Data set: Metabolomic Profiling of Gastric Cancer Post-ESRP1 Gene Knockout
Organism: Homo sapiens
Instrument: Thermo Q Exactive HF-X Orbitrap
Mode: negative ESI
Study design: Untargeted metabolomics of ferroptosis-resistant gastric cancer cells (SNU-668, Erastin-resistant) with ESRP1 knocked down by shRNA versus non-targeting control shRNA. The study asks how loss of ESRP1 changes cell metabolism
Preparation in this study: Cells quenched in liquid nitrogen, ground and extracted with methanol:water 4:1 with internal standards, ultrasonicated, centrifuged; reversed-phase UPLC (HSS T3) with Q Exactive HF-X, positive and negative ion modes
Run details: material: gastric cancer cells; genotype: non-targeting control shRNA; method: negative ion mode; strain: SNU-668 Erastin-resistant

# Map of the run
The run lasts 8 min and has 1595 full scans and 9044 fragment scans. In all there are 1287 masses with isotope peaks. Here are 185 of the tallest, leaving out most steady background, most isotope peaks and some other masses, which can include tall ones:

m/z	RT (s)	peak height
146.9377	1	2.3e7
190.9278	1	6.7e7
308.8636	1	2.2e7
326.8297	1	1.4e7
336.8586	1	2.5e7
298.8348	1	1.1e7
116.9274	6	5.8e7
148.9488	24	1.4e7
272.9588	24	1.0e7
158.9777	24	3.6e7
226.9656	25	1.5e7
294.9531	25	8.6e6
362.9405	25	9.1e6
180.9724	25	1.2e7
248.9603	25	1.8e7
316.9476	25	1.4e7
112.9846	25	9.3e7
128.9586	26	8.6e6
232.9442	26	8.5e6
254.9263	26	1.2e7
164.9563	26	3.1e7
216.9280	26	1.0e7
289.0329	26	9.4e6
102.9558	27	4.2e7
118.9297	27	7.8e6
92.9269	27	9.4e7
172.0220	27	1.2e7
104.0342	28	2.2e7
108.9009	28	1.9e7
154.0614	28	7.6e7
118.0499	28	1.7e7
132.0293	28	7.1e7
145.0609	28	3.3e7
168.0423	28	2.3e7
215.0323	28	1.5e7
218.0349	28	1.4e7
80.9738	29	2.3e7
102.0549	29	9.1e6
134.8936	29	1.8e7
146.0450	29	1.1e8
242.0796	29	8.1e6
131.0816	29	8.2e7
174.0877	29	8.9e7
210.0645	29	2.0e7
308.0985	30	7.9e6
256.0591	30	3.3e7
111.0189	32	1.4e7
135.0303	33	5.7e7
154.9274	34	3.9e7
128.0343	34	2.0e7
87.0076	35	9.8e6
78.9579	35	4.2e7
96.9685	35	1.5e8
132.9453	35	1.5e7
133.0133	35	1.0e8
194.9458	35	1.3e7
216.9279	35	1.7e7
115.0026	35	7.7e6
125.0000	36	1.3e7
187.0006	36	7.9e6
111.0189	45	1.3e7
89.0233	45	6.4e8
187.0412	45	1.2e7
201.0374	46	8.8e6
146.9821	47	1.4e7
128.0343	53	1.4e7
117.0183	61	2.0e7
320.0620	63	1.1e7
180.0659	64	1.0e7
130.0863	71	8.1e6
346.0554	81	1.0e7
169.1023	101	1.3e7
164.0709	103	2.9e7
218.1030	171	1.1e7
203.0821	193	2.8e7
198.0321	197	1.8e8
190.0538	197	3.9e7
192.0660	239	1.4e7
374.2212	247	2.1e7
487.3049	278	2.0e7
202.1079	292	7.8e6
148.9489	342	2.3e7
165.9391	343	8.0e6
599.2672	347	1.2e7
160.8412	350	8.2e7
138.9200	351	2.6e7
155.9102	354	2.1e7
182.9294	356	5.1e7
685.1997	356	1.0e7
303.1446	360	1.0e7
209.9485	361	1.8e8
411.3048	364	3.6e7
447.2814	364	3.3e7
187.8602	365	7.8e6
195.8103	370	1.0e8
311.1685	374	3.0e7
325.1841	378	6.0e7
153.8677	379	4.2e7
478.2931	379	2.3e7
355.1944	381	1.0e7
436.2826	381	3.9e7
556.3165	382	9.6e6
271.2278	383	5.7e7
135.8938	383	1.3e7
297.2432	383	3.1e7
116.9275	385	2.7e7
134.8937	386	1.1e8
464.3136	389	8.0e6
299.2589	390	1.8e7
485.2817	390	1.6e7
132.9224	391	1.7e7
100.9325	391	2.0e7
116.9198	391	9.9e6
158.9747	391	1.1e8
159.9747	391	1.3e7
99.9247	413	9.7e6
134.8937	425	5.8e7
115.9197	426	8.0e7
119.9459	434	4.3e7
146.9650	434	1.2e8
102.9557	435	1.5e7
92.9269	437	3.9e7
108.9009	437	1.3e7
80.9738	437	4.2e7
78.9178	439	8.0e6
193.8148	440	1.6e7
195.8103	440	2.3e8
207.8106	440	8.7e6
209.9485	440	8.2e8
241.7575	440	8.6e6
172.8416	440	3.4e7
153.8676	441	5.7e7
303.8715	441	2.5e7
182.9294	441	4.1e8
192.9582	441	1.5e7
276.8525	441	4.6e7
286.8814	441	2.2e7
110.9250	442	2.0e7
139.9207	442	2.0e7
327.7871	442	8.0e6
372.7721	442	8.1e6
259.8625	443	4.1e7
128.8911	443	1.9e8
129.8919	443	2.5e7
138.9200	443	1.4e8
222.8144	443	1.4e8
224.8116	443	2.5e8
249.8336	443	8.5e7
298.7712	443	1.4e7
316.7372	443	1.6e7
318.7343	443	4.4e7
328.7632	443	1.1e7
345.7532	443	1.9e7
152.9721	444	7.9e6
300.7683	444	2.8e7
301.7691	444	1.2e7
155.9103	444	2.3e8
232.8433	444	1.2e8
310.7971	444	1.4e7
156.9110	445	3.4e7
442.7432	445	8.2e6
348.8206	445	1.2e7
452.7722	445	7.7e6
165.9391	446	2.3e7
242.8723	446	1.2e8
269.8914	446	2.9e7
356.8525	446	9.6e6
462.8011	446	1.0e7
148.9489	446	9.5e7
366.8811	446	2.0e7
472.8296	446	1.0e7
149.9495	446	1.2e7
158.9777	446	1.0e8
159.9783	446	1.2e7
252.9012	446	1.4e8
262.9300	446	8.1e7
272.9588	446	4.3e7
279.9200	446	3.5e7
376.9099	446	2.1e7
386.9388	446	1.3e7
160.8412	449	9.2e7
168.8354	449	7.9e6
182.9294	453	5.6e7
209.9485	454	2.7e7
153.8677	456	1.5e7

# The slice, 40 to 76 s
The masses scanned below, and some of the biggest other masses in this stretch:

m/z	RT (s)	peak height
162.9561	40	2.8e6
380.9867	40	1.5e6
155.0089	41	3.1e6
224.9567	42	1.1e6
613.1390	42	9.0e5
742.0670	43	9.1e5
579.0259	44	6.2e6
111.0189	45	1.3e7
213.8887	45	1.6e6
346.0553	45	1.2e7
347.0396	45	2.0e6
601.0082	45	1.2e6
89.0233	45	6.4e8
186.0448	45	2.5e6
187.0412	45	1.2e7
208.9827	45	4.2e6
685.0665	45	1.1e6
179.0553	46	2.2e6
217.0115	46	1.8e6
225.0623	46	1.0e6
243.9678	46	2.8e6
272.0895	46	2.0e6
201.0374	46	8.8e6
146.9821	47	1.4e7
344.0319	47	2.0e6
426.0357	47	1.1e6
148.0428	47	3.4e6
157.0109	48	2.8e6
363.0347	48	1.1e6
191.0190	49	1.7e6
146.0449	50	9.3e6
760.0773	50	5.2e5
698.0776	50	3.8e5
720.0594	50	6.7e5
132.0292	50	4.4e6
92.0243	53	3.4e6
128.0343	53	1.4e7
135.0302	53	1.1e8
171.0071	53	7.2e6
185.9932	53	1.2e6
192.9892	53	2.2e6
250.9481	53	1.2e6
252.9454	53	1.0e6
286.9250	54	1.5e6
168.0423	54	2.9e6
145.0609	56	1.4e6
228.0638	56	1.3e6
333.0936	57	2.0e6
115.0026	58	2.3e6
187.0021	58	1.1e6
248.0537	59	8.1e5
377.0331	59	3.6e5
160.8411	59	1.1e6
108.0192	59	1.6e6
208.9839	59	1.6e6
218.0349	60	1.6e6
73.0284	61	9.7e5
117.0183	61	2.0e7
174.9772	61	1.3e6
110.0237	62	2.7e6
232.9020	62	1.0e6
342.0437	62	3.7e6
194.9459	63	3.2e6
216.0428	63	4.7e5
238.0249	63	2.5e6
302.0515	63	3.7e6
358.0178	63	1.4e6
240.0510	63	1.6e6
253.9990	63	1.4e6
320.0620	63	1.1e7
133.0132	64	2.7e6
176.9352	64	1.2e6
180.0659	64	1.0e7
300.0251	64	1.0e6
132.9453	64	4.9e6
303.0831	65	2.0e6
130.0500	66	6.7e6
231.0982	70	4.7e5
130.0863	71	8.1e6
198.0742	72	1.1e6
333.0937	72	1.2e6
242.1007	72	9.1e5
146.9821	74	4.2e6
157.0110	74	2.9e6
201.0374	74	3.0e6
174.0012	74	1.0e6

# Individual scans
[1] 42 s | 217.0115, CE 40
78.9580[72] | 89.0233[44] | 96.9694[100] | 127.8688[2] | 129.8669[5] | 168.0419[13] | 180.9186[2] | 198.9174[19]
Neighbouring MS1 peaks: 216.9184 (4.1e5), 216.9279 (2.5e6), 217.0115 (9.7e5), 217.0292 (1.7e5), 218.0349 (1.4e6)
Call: The ion is C4H10O8P-. Estimated probability 0.99. Class: Organic phosphoric acids and derivatives.
Peak formulas, by exact mass: 78.9580 O3P-; 89.0233 C3H5O3-; 96.9694 H2O4P-

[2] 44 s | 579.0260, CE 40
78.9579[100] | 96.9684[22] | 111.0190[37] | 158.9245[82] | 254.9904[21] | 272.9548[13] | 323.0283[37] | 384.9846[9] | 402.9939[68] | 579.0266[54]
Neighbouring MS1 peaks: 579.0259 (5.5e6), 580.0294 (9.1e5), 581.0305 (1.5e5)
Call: [M-H]- of Uridine 5'-diphosphoglucuronic acid (C15H22N2O18P2); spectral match. P(=O)(O)(OCC1OC(n2ccc(O)nc2=O)C(O)C1O)OP(=O)(O)OC1OC(C(=O)O)C(O)C(O)C1O Regioisomers cannot be ruled out by MS2.
Peak formulas, by exact mass: 78.9579 O3P-; 96.9684 H2O4P-; 111.0190 C4H3N2O2-; 272.9548 C5H7O9P2-; 323.0283 C7H17O10P2-; 384.9846 C14H11O9P2-; 579.0266 C15H21N2O18P2- precursor

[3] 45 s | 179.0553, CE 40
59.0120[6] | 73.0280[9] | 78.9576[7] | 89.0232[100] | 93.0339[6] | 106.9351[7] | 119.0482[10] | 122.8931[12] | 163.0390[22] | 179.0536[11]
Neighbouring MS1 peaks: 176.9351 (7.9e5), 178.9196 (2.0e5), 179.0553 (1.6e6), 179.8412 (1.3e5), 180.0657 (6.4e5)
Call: The ion is C6H11O6-. Estimated probability 0.90.
Peak formulas, by exact mass: 89.0232 C3H5O3-; 179.0536 C6H11O6- precursor

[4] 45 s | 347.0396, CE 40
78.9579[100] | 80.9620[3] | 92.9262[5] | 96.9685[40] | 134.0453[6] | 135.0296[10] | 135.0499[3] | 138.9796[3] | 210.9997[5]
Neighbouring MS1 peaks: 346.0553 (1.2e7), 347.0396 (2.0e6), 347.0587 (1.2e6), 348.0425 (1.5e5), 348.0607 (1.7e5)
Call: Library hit: Inosine-5'-monophosphate; C10H13N4O8P; [M-H]-; O=c1[nH]cnc2c1ncn2C1OC(COP(=O)(O)O)C(O)C1O.
Peak formulas, by exact mass: 78.9579 O3P- metaphosphate; 96.9685 H2O4P- dihydrogen phosphate; 210.9997 C5H8O7P- (piece *C1OC(COP(=O)(O)O)C(O)C1O)

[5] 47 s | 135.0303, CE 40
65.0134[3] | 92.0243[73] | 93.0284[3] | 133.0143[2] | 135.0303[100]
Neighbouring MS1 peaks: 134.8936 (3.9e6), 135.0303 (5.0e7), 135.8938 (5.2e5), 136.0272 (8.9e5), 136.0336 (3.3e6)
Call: The ion is C5H3N4O-. Estimated probability 1.00.
Peak formulas, by exact mass: 65.0134 C3HN2-; 92.0243 C4H2N3-; 135.0303 C5H3N4O- precursor

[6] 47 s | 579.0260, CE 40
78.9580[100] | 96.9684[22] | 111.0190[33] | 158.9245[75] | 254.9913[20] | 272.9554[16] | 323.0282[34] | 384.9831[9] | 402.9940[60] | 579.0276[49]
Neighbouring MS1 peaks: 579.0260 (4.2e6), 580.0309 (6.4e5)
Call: C15H22N2O18P2, seen as [M-H]-. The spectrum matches Uridine 5'-diphosphoglucuronic acid, O=C(O)C1OC(OP(=O)(O)OP(=O)(O)OCC2OC(n3ccc(O)nc3=O)C(O)C2O)C(O)C(O)C1O (MSI level 2). Stereochemistry is not determined.
Peak formulas, by exact mass: 78.9580 O3P-; 96.9684 H2O4P-; 111.0190 C4H3N2O2-; 323.0282 C7H17O10P2-; 579.0276 C15H21N2O18P2- precursor

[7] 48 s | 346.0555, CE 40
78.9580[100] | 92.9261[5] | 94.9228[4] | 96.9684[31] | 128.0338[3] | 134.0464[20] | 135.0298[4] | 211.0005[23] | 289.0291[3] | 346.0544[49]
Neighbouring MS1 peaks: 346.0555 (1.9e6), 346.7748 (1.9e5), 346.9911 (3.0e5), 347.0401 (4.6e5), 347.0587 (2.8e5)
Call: Putatively adenosine 5'-monophosphate (C10H14N5O7P, [M-H]-): Nc1ncnc2c1ncn2C1OC(COP(=O)(O)O)C(O)C1O Alternative with the same formula: 3'-AMP (Nc1ncnc2c1ncn2C1OC(CO)C(OP(=O)(O)O)C1O).
Peak formulas, by exact mass: 78.9580 O3P-; 96.9684 H2O4P-; 134.0464 C5H4N5-; 346.0544 C10H13N5O7P- precursor

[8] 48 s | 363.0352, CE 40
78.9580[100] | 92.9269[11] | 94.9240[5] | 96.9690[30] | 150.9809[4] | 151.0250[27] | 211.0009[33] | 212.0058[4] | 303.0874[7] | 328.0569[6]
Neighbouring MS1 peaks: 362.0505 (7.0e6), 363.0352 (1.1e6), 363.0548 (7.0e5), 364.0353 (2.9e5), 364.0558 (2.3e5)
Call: Formula C10H13N4O9P, ion [M-H]-. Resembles Xanthosine 5'-monophosphate (O=P(O)(O)OCC1OC(n2cnc3c(O)nc(O)nc32)C(O)C1O) but not peak for peak; possibly an isomer.
Peak formulas, by exact mass: 78.9580 O3P-; 96.9690 H2O4P-; 151.0250 C5H3N4O2-; 211.0009 C6H4N4O3P-

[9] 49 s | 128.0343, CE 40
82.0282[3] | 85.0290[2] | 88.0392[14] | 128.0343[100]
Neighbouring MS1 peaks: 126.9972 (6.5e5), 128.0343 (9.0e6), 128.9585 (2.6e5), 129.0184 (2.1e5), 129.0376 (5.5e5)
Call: The ion is C5H6NO3-. Estimated probability 0.91.
Peak formulas, by exact mass: 85.0290 C4H5O2-; 128.0343 C5H6NO3- precursor

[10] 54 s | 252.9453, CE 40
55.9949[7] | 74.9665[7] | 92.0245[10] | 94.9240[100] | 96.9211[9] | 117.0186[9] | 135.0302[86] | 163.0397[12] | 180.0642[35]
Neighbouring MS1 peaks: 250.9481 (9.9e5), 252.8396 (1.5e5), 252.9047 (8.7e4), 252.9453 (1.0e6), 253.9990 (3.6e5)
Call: No confident formula. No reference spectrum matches.

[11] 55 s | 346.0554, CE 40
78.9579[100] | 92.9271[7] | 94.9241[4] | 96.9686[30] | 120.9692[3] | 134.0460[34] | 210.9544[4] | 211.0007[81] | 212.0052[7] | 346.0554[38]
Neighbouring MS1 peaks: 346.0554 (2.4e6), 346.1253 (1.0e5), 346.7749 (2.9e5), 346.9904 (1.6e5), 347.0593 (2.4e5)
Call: The ion is C10H13N5O7P-. Estimated probability 1.00.
Peak formulas, by exact mass: 78.9579 O3P-; 96.9686 H2O4P-; 134.0460 C5H4N5-; 346.0554 C10H13N5O7P- precursor

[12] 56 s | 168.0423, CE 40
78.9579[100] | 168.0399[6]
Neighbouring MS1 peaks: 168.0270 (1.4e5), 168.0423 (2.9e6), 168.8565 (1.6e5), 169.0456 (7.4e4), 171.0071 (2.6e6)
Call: Tentatively Demanyl phosphate, CN(C)CCOP(=O)(O)O (C4H12NO4P, [M-H]-). Estimated probability 0.67.
Possible structures for C4H12NO4P [M-H]- (probability): 0.67 Demanyl phosphate, CN(C)CCOP(=O)(O)O; 0.33 none of these
Peak formulas, by exact mass: 78.9579 O3P-

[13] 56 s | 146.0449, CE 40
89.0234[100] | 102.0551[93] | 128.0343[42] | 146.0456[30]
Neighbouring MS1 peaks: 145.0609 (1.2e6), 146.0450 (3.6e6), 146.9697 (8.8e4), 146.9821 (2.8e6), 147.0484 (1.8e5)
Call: Likely formula C5H9NO4 ([M-H]-, ion C5H8NO4-). Estimated probability 0.90.
Possible structures for C5H9NO4 [M-H]- (probability): 0.39 glutamic acid, NC(CCC(=O)O)C(=O)O; 0.61 none of these
Peak formulas, by exact mass: 89.0234 C3H5O3-; 102.0551 C4H8NO2-; 128.0343 C5H6NO3-; 146.0456 C5H8NO4- precursor

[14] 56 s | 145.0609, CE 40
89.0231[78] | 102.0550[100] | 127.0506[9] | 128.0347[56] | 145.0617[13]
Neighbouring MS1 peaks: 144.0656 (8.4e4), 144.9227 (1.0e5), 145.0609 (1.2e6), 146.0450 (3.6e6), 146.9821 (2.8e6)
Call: Likely formula C5H10N2O3 ([M-H]-, ion C5H9N2O3-). Estimated probability 0.87.
Peak formulas, by exact mass: 89.0231 C3H5O3-; 102.0550 C4H8NO2-; 127.0506 C5H7N2O2-; 128.0347 C5H6NO3-; 145.0617 C5H9N2O3- precursor

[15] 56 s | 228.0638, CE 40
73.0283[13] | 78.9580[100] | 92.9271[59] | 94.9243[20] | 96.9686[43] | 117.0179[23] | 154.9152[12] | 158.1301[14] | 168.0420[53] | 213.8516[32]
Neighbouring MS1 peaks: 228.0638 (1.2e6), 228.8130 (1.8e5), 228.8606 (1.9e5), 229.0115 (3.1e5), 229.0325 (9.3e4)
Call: The ion is C6H15NO6P-. Estimated probability 1.00.
Peak formulas, by exact mass: 73.0283 C3H5O2-; 78.9580 O3P-; 96.9686 H2O4P-; 168.0420 C4H11NO4P-

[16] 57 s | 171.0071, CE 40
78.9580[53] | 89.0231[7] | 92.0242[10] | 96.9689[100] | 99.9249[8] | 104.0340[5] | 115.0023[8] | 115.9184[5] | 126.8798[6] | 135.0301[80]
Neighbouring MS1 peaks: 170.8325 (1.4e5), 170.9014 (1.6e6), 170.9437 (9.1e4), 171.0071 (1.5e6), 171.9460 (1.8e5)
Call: Tentative composition C5H4ClN4O-. This ion alone may not settle the call. Some main peaks are unassigned, so the spectrum may be mixed. The spectrum may be mixed.

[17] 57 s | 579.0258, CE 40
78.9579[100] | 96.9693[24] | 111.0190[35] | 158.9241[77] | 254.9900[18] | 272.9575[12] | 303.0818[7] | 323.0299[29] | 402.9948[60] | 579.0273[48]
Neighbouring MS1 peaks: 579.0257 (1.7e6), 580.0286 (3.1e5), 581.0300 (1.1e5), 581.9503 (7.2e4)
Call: [M-H]-, C15H22N2O18P2, O=C(O)C1OC(OP(=O)(O)OP(=O)(O)OCC2OC(n3ccc(O)nc3=O)C(O)C2O)C(O)C(O)C1O, Uridine 5'-diphosphoglucuronic acid [level 2] A positional isomer or stereoisomer could give the same spectrum.
Peak formulas, by exact mass: 78.9579 O3P-; 96.9693 H2O4P-; 111.0190 C4H3N2O2-; 254.9900 C6H8O9P-; 323.0299 C14H12O7P-; 402.9948 C14H13O10P2-; 579.0273 C15H21N2O18P2- precursor

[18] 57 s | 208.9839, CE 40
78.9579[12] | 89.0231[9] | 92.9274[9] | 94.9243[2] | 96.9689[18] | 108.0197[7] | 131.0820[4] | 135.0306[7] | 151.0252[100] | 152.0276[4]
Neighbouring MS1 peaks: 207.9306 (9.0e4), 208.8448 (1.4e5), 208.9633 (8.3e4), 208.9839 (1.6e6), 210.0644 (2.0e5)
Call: No confident formula. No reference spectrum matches.

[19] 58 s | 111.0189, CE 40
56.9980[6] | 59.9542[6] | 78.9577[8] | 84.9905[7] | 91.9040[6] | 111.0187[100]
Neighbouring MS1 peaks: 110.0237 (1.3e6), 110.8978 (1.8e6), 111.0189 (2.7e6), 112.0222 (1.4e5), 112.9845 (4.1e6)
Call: Likely inorganic or metal-containing ion. Estimated probability 0.65.

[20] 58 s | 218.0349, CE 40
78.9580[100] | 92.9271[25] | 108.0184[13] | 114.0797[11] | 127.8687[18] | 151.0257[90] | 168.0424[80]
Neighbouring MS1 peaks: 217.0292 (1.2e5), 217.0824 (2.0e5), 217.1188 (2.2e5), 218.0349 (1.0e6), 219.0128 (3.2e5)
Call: Likely inorganic or metal-containing ion. A better scan would help confirm this. Estimated probability 0.78.

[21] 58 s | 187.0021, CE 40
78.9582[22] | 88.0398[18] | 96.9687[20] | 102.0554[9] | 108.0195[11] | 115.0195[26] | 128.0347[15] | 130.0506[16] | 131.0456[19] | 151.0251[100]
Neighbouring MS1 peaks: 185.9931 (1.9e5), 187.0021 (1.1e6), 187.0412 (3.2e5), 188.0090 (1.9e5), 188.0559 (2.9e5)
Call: Mass differences fit HCl to 151.0251. No confident formula. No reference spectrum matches.

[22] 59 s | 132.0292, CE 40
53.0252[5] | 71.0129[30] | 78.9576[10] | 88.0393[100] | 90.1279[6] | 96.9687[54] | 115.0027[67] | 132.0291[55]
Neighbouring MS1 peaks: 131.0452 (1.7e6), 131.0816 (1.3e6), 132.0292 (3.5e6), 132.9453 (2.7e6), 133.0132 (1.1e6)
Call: Tentatively Aspartic acid, NC(CC(=O)O)C(=O)O or a related isomer (C4H7NO4, [M-H]-). Estimated probability 0.57.
Possible structures for C4H7NO4 [M-H]- (probability): 0.46 Aspartic acid, NC(CC(=O)O)C(=O)O; 0.09 4-amino-2-hydroxy-4-oxobutanoic acid, NC(=O)CC(O)C(=O)O; 0.45 none of these
Peak formulas, by exact mass: 71.0129 C3H3O2-; 88.0393 C3H6NO2-; 115.0027 C4H3O4-; 132.0291 C4H6NO4- precursor

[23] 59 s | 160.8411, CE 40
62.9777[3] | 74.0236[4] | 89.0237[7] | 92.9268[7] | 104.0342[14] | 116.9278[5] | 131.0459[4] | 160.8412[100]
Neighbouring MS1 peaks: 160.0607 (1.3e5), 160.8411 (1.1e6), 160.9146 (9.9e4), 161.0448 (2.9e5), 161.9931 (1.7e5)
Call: No confident formula. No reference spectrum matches.

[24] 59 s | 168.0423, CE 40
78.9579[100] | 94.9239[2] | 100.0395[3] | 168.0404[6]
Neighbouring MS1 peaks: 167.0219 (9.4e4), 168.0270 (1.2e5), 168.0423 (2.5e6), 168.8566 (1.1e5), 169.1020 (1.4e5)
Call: Likely formula C4H12NO4P ([M-H]-, ion C4H11NO4P-). Estimated probability 0.72. Class: Organic phosphoric acids and derivatives.
Possible structures for C4H12NO4P [M-H]- (probability): 0.25 Demanyl phosphate, CN(C)CCOP(=O)(O)O; 0.06 (2-amino-2-methylpropyl) dihydrogen phosphate, CC(C)(N)COP(=O)(O)O; 0.69 none of these
Peak formulas, by exact mass: 78.9579 O3P-; 168.0404 C4H11NO4P- precursor

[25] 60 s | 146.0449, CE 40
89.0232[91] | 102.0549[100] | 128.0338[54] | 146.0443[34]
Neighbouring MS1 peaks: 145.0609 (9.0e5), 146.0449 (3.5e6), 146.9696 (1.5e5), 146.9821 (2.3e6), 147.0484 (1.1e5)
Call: Likely formula C5H9NO4 ([M-H]-, ion C5H8NO4-). Estimated probability 0.90.
Possible structures for C5H9NO4 [M-H]- (probability): 0.39 glutamic acid, NC(CCC(=O)O)C(=O)O; 0.61 none of these
Peak formulas, by exact mass: 89.0232 C3H5O3-; 102.0549 C4H8NO2-; 128.0338 C5H6NO3-; 146.0443 C5H8NO4- precursor

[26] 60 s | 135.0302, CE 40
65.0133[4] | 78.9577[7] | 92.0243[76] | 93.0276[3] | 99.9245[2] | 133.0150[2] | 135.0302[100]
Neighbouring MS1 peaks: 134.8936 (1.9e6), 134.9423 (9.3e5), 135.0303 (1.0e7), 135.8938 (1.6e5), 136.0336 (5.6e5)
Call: Mass differences fit HNCO to 92.0243. No confident formula. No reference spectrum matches.

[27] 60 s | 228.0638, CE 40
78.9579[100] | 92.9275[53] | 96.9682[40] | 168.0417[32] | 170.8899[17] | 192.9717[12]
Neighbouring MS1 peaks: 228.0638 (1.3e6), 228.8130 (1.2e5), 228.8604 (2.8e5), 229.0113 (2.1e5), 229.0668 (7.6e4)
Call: The ion is C6H15NO6P-. Estimated probability 1.00.
Peak formulas, by exact mass: 78.9579 O3P-; 96.9682 H2O4P-; 168.0417 C4H11NO4P-

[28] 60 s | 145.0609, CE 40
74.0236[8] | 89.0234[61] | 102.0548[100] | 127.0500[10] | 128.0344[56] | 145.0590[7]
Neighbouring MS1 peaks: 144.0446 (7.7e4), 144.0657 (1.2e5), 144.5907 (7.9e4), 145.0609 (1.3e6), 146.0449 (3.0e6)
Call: Likely formula C5H10N2O3 ([M-H]-, ion C5H9N2O3-). Estimated probability 0.87.
Peak formulas, by exact mass: 74.0236 C2H4NO2-; 89.0234 C3H5O3-; 102.0548 C4H8NO2-; 127.0500 C5H7N2O2-; 128.0344 C5H6NO3-

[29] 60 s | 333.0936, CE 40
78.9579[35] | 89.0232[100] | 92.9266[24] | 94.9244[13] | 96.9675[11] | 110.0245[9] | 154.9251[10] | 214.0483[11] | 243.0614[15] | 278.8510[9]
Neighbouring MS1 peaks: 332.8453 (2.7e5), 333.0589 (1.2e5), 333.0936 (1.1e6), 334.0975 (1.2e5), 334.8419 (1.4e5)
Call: No confident formula. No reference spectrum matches.

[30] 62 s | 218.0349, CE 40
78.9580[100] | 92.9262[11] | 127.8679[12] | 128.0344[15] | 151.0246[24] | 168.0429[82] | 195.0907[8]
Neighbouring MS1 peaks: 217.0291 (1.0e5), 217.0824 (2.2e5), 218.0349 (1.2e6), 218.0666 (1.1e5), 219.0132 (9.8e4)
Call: Likely inorganic or metal-containing ion. A better scan would help confirm this. Estimated probability 0.78.

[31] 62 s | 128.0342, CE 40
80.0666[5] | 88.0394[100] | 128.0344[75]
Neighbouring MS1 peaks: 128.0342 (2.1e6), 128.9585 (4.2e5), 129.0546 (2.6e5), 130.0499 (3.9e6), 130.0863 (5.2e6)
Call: Tentative composition C5H6NO3-. Estimated probability 0.75.

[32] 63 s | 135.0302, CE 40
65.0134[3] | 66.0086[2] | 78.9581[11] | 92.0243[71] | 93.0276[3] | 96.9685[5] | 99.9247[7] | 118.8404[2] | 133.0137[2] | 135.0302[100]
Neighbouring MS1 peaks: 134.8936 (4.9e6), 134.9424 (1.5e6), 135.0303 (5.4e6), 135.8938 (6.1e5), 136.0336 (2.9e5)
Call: The ion is C5H3N4O-. Estimated probability 0.92.
Peak formulas, by exact mass: 65.0134 C3HN2-; 92.0243 C4H2N3-; 135.0302 C5H3N4O- precursor

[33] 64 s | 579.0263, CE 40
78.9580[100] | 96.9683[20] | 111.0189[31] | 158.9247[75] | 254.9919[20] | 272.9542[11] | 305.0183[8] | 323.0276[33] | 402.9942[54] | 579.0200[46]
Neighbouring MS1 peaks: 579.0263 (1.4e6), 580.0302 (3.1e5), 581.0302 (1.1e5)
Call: C15H22N2O18P2, seen as [M-H]-. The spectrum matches Uridine 5'-diphosphoglucuronic acid, O=C(O)C1OC(OP(=O)(O)OP(=O)(O)OCC2OC(n3ccc(O)nc3=O)C(O)C2O)C(O)C(O)C1O (MSI level 2). A positional isomer or stereoisomer could give the same spectrum.
Peak formulas, by exact mass: 78.9580 O3P-; 96.9683 H2O4P-; 111.0189 C4H3N2O2-; 305.0183 C7H15O9P2-; 323.0276 C7H17O10P2-; 579.0200 C15H21N2O18P2- precursor

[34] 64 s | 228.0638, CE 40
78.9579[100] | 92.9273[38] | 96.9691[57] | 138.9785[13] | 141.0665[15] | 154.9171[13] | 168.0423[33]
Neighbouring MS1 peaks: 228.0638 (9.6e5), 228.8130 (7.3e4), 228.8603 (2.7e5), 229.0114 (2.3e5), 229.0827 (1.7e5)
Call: The ion is C6H15NO6P-. Estimated probability 1.00.
Peak formulas, by exact mass: 78.9579 O3P-; 96.9691 H2O4P-; 138.9785 C2H4O5P-; 168.0423 C4H11NO4P-

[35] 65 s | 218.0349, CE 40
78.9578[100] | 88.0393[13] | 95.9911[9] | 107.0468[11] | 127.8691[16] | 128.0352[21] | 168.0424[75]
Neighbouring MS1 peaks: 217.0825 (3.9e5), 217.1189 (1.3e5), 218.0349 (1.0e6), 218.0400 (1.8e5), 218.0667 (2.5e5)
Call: Tentatively Phosphocholine, C[N+](C)(C)CCOP(=O)([O-])O (C5H14NO4P, [M+Cl]-).

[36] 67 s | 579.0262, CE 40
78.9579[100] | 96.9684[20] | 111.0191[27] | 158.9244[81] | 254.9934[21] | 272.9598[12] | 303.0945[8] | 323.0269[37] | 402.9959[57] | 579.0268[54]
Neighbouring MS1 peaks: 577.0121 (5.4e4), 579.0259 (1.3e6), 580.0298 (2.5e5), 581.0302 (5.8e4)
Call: C15H22N2O18P2, seen as [M-H]-. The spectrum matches Uridine 5'-diphosphoglucuronic acid, O=C(O)C1OC(OP(=O)(O)OP(=O)(O)OCC2OC(n3ccc(O)nc3=O)C(O)C2O)C(O)C(O)C1O (MSI level 2). Stereochemistry is not determined.
Peak formulas, by exact mass: 78.9579 O3P-; 96.9684 H2O4P-; 111.0191 C4H3N2O2-; 579.0268 C15H21N2O18P2- precursor

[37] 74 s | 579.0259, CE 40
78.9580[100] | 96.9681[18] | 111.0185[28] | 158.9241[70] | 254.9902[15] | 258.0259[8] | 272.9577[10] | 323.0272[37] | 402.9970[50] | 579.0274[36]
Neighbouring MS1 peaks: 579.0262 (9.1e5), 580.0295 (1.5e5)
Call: Uridine 5'-diphosphoglucuronic acid, C15H22N2O18P2, [M-H]-, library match (level 2). SMILES O=C(O)C1OC(OP(=O)(O)OP(=O)(O)OCC2OC(n3ccc(O)nc3=O)C(O)C2O)C(O)C(O)C1O Stereochemistry is not determined.
Peak formulas, by exact mass: 78.9580 O3P-; 96.9681 H2O4P-; 111.0185 C4H3N2O2-; 254.9902 C6H8O9P-; 579.0274 C15H21N2O18P2- precursor

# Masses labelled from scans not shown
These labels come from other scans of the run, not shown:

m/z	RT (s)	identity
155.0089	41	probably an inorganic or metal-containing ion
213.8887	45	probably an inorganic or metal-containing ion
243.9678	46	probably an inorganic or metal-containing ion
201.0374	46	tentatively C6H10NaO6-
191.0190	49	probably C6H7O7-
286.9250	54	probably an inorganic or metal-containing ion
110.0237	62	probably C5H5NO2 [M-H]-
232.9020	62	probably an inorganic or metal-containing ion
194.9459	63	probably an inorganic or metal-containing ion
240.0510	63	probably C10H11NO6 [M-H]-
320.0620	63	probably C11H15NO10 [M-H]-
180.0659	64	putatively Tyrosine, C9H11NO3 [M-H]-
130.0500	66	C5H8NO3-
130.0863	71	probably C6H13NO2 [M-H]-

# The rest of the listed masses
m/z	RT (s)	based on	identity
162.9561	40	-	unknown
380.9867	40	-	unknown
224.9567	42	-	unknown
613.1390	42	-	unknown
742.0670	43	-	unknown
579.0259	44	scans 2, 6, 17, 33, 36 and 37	putatively Uridine 5'-diphosphoglucuronic acid or an isomer, C15H22N2O18P2 [M-H]-
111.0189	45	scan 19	probably an inorganic or metal-containing ion
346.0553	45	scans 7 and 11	putatively adenosine 5'-monophosphate or an isomer, C10H14N5O7P [M-H]-
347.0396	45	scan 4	putatively Inosine-5'-monophosphate, C10H13N4O8P [M-H]-
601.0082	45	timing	probably [M+Na-2H]- of the molecule that gives 579.0259 (putatively Uridine 5'-diphosphoglucuronic acid or an isomer)
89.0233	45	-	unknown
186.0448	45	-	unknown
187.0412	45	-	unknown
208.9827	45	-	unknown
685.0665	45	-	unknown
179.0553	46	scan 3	C6H11O6-
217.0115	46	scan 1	C4H10O8P-
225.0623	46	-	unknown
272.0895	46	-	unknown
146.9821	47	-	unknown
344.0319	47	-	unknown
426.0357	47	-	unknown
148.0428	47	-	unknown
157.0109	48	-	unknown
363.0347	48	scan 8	tentatively Xanthosine 5'-monophosphate or an isomer, C10H13N4O9P [M-H]-
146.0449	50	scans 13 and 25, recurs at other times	probably C5H9NO4 [M-H]- (perhaps background, or a peak's tail)
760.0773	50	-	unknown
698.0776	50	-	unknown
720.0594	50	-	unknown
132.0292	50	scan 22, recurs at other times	tentatively Aspartic acid or an isomer, C4H7NO4 [M-H]- (perhaps background, or a peak's tail)
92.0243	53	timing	probably an in-source fragment of the molecule that gives 135.0302 (C5H3N4O-)
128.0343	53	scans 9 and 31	C5H6NO3-
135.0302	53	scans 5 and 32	C5H3N4O-
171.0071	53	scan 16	tentatively C5H4ClN4O- (the spectrum may be mixed)
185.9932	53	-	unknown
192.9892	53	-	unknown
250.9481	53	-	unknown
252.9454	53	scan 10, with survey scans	probably an isotope peak of 250.9481
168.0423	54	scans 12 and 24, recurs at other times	tentatively Demanyl phosphate, C4H12NO4P [M-H]- (perhaps background, or a peak's tail)
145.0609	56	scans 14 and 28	probably C5H10N2O3 [M-H]-
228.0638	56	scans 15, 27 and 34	C6H15NO6P-
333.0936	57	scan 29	unknown
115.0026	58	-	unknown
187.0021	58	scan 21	unknown
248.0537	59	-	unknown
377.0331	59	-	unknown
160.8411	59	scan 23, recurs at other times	unknown (perhaps background, or a peak's tail)
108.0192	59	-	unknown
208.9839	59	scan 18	unknown
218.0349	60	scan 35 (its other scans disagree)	tentatively Phosphocholine, C5H14NO4P [M+Cl]-
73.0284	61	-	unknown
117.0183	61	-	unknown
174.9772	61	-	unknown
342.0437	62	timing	probably [M+Na-2H]- of the molecule that gives 320.0620 (C11H15NO10)
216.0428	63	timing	probably [M+Cl]- of the molecule that gives 180.0659 (putatively Tyrosine)
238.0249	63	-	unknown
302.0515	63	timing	probably [M-H-H2O]- of the molecule that gives 320.0620 (C11H15NO10)
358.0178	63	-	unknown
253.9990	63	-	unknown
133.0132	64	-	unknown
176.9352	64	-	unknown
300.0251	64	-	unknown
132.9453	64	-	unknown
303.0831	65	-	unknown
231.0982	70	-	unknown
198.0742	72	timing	probably [M-H+HCOONa]- of the molecule that gives 130.0863 (C6H13NO2)
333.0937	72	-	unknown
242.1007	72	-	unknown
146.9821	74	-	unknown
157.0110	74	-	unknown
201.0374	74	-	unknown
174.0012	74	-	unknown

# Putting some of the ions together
- At 44 s, 2 masses probably come from one molecule, putatively Uridine 5'-diphosphoglucuronic acid or an isomer (C15H22N2O18P2): 579.0259 [M-H]- and 601.0082 [M+Na-2H]-.
- At 63 s, 3 masses probably come from one molecule, C11H15NO10: 320.0620 [M-H]-, 342.0437 [M+Na-2H]- and 302.0515 [M-H-H2O]-.
- At 64 s, 2 masses probably come from one molecule, putatively Tyrosine (C9H11NO3): 180.0659 [M-H]- and 216.0428 [M+Cl]-.
- At 71 s, 2 masses probably come from one molecule, C6H13NO2: 130.0863 [M-H]- and 198.0742 [M-H+HCOONa]-.